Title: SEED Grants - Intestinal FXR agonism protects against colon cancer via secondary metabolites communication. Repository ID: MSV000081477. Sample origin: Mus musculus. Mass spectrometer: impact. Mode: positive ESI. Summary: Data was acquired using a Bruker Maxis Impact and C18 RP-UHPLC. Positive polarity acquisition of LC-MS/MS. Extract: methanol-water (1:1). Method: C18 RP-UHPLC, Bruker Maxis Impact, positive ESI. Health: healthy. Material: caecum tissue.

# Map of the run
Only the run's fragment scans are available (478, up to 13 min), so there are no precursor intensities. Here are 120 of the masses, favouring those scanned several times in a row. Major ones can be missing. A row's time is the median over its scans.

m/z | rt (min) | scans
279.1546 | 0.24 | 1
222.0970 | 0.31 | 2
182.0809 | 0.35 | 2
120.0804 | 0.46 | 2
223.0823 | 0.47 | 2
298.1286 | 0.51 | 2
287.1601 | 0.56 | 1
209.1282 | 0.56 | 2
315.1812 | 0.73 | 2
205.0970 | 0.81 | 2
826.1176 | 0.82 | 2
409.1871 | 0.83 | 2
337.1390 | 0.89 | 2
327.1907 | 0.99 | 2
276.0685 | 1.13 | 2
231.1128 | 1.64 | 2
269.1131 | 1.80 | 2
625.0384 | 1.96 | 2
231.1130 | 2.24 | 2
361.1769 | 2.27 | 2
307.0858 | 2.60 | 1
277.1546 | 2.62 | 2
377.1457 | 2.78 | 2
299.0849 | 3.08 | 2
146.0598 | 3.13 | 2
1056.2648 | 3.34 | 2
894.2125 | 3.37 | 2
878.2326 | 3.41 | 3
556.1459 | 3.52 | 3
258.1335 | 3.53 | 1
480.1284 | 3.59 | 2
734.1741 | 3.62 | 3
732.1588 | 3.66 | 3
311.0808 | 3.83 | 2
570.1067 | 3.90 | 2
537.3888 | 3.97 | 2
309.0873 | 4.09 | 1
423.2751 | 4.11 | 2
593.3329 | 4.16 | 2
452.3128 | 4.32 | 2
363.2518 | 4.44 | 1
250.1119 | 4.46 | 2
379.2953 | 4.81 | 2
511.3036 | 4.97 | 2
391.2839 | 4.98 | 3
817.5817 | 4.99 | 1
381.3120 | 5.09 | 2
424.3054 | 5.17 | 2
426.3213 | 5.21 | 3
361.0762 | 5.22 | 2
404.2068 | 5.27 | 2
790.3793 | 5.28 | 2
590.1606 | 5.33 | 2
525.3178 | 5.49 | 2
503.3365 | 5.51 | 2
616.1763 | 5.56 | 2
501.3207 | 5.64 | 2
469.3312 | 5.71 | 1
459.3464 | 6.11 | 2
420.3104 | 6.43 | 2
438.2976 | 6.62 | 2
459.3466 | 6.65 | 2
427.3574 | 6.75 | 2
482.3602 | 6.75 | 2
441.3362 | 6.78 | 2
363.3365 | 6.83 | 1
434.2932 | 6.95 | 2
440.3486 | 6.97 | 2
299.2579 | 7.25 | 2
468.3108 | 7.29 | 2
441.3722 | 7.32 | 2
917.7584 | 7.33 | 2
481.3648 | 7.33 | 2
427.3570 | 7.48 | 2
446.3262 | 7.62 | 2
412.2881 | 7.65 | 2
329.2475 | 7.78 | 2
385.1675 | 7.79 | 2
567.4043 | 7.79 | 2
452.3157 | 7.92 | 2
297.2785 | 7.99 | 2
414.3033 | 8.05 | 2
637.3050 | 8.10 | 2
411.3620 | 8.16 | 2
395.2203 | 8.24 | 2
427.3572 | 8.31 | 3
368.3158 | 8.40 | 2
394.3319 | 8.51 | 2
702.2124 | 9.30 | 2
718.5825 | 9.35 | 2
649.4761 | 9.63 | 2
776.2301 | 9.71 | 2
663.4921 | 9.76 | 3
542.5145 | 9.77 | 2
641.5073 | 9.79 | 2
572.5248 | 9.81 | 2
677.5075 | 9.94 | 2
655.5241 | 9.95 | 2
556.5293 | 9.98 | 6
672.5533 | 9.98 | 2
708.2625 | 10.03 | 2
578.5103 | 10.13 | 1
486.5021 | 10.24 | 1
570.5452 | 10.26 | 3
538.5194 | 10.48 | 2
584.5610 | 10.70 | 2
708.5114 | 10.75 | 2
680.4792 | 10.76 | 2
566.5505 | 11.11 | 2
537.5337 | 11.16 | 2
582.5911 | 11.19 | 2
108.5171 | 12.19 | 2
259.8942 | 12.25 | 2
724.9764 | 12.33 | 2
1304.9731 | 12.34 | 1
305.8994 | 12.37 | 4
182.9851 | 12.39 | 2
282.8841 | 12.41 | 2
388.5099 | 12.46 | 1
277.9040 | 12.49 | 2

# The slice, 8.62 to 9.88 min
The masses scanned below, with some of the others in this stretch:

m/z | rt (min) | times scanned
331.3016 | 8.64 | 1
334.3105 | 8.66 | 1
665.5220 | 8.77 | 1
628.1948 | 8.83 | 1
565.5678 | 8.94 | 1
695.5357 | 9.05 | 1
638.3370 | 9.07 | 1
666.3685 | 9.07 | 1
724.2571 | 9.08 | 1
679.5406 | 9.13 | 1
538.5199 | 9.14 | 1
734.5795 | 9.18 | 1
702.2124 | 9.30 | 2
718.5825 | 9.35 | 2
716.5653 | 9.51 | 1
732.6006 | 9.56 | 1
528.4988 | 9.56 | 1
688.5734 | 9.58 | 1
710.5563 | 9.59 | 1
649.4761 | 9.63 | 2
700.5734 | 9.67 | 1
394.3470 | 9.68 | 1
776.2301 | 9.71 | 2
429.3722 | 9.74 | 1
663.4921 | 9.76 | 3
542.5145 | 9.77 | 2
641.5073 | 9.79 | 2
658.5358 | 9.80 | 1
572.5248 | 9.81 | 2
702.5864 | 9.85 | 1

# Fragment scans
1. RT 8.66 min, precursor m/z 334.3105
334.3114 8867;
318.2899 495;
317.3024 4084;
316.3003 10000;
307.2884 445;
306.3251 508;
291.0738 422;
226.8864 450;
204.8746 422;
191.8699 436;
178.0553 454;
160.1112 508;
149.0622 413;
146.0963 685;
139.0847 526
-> Best ion formula, uncertain: C22H40NO+. (p = 0.79).
Peak formulas, by exact mass: 146.0963: C10H12N+; 160.1112: C11H14N+; 316.3003: C22H38N+ loss of H2O; 334.3114: C22H40NO+ (precursor)

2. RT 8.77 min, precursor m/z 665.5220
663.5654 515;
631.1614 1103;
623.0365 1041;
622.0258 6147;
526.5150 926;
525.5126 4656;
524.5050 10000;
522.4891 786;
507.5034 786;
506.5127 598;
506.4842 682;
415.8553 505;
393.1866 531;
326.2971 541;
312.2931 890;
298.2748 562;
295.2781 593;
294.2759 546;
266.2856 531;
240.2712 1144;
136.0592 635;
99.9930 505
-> A weak lead: PE-Cer 33:0;O3, C35H73N2O7P, [M+H]+.

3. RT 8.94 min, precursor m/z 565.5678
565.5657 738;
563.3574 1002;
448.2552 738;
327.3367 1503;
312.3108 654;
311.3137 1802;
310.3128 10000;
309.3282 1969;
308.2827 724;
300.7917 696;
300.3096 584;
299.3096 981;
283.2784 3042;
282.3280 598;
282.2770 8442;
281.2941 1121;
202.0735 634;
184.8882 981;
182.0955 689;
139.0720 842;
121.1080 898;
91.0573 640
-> Ion formula C36H73N2O2+; adduct and structure open. A better scan would help confirm this.

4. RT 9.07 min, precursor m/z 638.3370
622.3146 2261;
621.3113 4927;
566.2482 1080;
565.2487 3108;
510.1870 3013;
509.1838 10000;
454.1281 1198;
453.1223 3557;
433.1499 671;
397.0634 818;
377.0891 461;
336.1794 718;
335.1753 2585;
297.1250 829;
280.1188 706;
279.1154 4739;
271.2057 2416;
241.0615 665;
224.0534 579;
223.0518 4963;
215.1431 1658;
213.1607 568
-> [M+NH4]+ of C33H50O7P2; best candidate, uncertain: CC(C)(C)c1ccc(OP2OCC3(CO2)COP(=O)(Oc2ccc(C(C)(C)C)cc2C(C)(C)C)OC3)c(C(C)(C)C)c1. (p = 0.54).
Structure candidates for C33H50O7P2 [M+NH4]+, most likely first: CC(C)(C)c1ccc(OP2OCC3(CO2)COP(=O)(Oc2ccc(C(C)(C)C)cc2C(C)(C)C)OC3)c(C(C)(C)C)c1 (54%); something else (46%)
Peak formulas, by exact mass: 215.1431: C15H19O+; 223.0518: C11H12O3P+; 241.0615: C11H14O4P+; 271.2057: C19H27O+; 279.1154: C22H15+; 297.1250: C15H22O4P+; 335.1753: C19H28O3P+; 453.1223: C21H27O7P2+; 509.1838: C25H35O7P2+; 565.2487: C29H43O7P2+ loss of C4H11N; 621.3113: C33H51O7P2+ loss of NH3

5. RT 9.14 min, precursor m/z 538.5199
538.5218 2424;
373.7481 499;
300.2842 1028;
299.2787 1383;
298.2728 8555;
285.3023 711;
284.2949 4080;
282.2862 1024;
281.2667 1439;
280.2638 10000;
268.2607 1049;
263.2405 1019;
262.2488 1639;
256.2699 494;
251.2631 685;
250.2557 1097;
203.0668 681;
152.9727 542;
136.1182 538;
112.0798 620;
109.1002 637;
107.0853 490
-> Ion formula C34H68NO3+; adduct and structure open. A better scan would help confirm this. (p = 0.92).
Peak formulas, by exact mass: 107.0853: C8H11+; 109.1002: C8H13+; 280.2638: C18H34NO+; 284.2949: C18H38NO+; 298.2728: C18H36NO2+; 538.5218: C34H68NO3+ (precursor)

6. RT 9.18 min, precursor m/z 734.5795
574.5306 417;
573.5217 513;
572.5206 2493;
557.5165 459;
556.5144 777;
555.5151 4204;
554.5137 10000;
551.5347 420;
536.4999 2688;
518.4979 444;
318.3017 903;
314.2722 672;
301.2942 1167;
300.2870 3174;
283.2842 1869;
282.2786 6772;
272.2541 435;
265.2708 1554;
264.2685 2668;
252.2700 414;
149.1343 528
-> Ion C40H80NO10+, likely [M+H]+ of C40H79NO10; structure open. A better scan would help confirm this. (p = 0.87).
Peak formulas, by exact mass: 264.2685: C18H34N+; 282.2786: C18H36NO+; 554.5137: C34H68NO4+

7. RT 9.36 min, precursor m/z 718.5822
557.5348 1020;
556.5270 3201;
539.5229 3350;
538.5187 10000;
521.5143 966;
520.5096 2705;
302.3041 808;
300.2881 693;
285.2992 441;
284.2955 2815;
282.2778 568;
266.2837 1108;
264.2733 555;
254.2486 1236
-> Probably HexCer 34:0;O3, C40H79NO9, as [M+H]+. (p = 0.75).
Peak formulas, by exact mass: 266.2837: C18H36N+; 282.2778: C18H36NO+; 300.2881: C18H38NO2+; 302.3041: C18H40NO2+; 538.5187: C34H68NO3+; 556.5270: C34H70NO4+

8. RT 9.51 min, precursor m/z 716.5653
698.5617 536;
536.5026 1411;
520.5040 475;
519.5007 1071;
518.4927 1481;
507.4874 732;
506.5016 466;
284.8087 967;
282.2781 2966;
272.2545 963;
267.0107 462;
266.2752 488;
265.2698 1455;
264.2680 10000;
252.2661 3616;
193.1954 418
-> Probably HexCer 34:1;O3, C40H77NO9, as [M+H]+. A better scan would help confirm this. (p = 0.71).
Peak formulas, by exact mass: 193.1954: C14H25+; 264.2680: C18H34N+; 282.2781: C18H36NO+; 518.4927: C34H64NO2+; 536.5026: C34H66NO3+

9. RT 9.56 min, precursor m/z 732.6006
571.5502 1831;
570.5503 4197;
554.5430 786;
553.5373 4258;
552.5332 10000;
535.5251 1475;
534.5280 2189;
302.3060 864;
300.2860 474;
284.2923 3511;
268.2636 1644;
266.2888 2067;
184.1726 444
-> Best ion formula, uncertain: C41H82NO9+. A better scan would help confirm this.

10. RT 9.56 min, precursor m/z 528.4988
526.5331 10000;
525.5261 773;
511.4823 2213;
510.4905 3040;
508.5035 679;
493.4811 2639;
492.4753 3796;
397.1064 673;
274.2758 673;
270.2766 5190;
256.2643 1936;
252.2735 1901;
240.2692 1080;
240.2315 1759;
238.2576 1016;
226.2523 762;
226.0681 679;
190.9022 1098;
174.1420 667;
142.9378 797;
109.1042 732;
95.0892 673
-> Ion C32H66NO4+, likely [M+H]+ of C32H65NO4; structure open.

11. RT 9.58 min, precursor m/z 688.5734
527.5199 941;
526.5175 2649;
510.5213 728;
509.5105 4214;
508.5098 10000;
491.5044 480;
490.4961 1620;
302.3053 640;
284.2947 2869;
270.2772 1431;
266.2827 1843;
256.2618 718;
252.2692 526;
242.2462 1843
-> Ion formula C39H78NO8+; adduct and structure open.

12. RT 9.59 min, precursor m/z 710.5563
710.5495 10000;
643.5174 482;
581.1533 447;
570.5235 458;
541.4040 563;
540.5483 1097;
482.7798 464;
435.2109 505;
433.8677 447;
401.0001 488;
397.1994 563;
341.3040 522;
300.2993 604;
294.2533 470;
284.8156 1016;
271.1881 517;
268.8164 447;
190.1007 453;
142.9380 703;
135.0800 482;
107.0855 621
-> Ion formula C39H77NNaO8+; adduct and structure open. This ion alone may not settle the call.

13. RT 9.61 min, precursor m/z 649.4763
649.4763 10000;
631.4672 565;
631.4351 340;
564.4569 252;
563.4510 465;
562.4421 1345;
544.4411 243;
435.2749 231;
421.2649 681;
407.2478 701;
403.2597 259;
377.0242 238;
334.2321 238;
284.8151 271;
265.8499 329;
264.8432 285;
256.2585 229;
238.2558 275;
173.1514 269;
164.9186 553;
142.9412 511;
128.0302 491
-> Ion formula C35H66N2NaO7+; adduct and structure open. A better scan would help confirm this.

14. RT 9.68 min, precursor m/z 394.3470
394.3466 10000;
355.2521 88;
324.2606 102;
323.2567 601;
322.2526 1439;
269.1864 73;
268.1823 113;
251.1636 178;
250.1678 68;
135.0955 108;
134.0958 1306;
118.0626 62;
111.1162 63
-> [M+H]+ of C28H43N, probably DODPA, CC(C)(C)CC(C)(C)c1ccc(Nc2ccc(C(C)(C)CC(C)(C)C)cc2)cc1. (p = 0.72). Likely class: Benzene and substituted derivatives. A better scan would help confirm this.
Structure candidates for C28H43N [M+H]+, most likely first: DODPA, CC(C)(C)CC(C)(C)c1ccc(Nc2ccc(C(C)(C)CC(C)(C)C)cc2)cc1 (72%); CCC(C)CC(C)(C)c1ccc(Nc2ccc(C(C)(C)CC(C)(C)C)cc2)cc1 (5%); something else (23%)
Peak formulas, by exact mass: 111.1162: C8H15+; 134.0958: C9H12N+; 322.2526: C23H32N+ from *C(C)(C)c1ccc(Nc2ccc(C(C)(C)CC(C)(C)C)cc2)cc1; 394.3466: C28H44N+ (precursor)

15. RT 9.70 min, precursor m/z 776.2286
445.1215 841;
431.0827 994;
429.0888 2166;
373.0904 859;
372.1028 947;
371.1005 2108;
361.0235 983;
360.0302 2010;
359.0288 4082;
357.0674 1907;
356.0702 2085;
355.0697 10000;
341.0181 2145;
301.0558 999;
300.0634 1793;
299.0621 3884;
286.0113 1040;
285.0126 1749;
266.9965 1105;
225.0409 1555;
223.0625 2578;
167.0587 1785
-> Reads as siloxane background ion. (p = 0.95)

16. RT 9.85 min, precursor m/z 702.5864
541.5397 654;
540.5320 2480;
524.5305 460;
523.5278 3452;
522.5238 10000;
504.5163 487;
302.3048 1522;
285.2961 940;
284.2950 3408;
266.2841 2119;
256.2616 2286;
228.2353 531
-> A weak lead: HexCer 34:0;O2, C40H79NO8, [M+H]+. (p = 0.62).
Peak formulas, by exact mass: 266.2841: C18H36N+; 284.2950: C18H38NO+; 302.3048: C18H40NO2+; 522.5238: C34H68NO2+; 540.5320: C34H70NO3+

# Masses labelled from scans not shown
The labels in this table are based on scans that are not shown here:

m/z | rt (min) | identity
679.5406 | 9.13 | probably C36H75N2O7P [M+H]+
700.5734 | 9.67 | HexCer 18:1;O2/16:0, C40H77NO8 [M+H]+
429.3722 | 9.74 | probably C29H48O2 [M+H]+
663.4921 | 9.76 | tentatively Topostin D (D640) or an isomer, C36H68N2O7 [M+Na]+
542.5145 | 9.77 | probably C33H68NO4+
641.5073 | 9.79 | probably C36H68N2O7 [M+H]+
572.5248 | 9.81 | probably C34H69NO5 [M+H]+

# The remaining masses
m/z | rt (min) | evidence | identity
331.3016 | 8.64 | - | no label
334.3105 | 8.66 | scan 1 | tentatively C22H40NO+
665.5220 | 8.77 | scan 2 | tentatively PE-Cer 33:0;O3, C35H73N2O7P [M+H]+
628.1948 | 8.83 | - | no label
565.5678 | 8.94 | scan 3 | probably C36H73N2O2+
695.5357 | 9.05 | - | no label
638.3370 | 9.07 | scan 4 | tentatively CC(C)(C)c1ccc(OP2OCC3(CO2)COP(=O)(Oc2ccc(C(C)(C)C)cc2C(C)(C)C)OC3)c(C(C)(C)C)c1, C33H50O7P2 [M+NH4]+, usually a lab contaminant
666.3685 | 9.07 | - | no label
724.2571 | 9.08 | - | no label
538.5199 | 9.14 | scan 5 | probably C34H68NO3+
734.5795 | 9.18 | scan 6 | probably C40H79NO10 [M+H]+
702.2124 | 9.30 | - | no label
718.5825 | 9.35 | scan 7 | likely HexCer 34:0;O3, C40H79NO9 [M+H]+
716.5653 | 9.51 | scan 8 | likely HexCer 34:1;O3, C40H77NO9 [M+H]+
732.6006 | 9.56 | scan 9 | tentatively C41H82NO9+
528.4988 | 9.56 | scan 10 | probably C32H65NO4 [M+H]+
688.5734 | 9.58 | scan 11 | probably C39H78NO8+
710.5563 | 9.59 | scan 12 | probably C39H77NNaO8+
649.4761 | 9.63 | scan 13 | probably C35H66N2NaO7+
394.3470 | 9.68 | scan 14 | likely DODPA, C28H43N [M+H]+, usually a lab contaminant
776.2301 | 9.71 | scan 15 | probably a siloxane background ion
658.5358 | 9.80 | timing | probably [M+NH4]+ of the molecule that gives 663.4921 (tentatively Topostin D (D640) or an isomer)
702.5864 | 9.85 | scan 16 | tentatively HexCer 34:0;O2, C40H79NO8 [M+H]+

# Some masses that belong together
- At 9.76 min, 2 masses probably come from one molecule, tentatively Topostin D (D640) or an isomer (C36H68N2O7): 663.4921 [M+Na]+ and 658.5358 [M+NH4]+.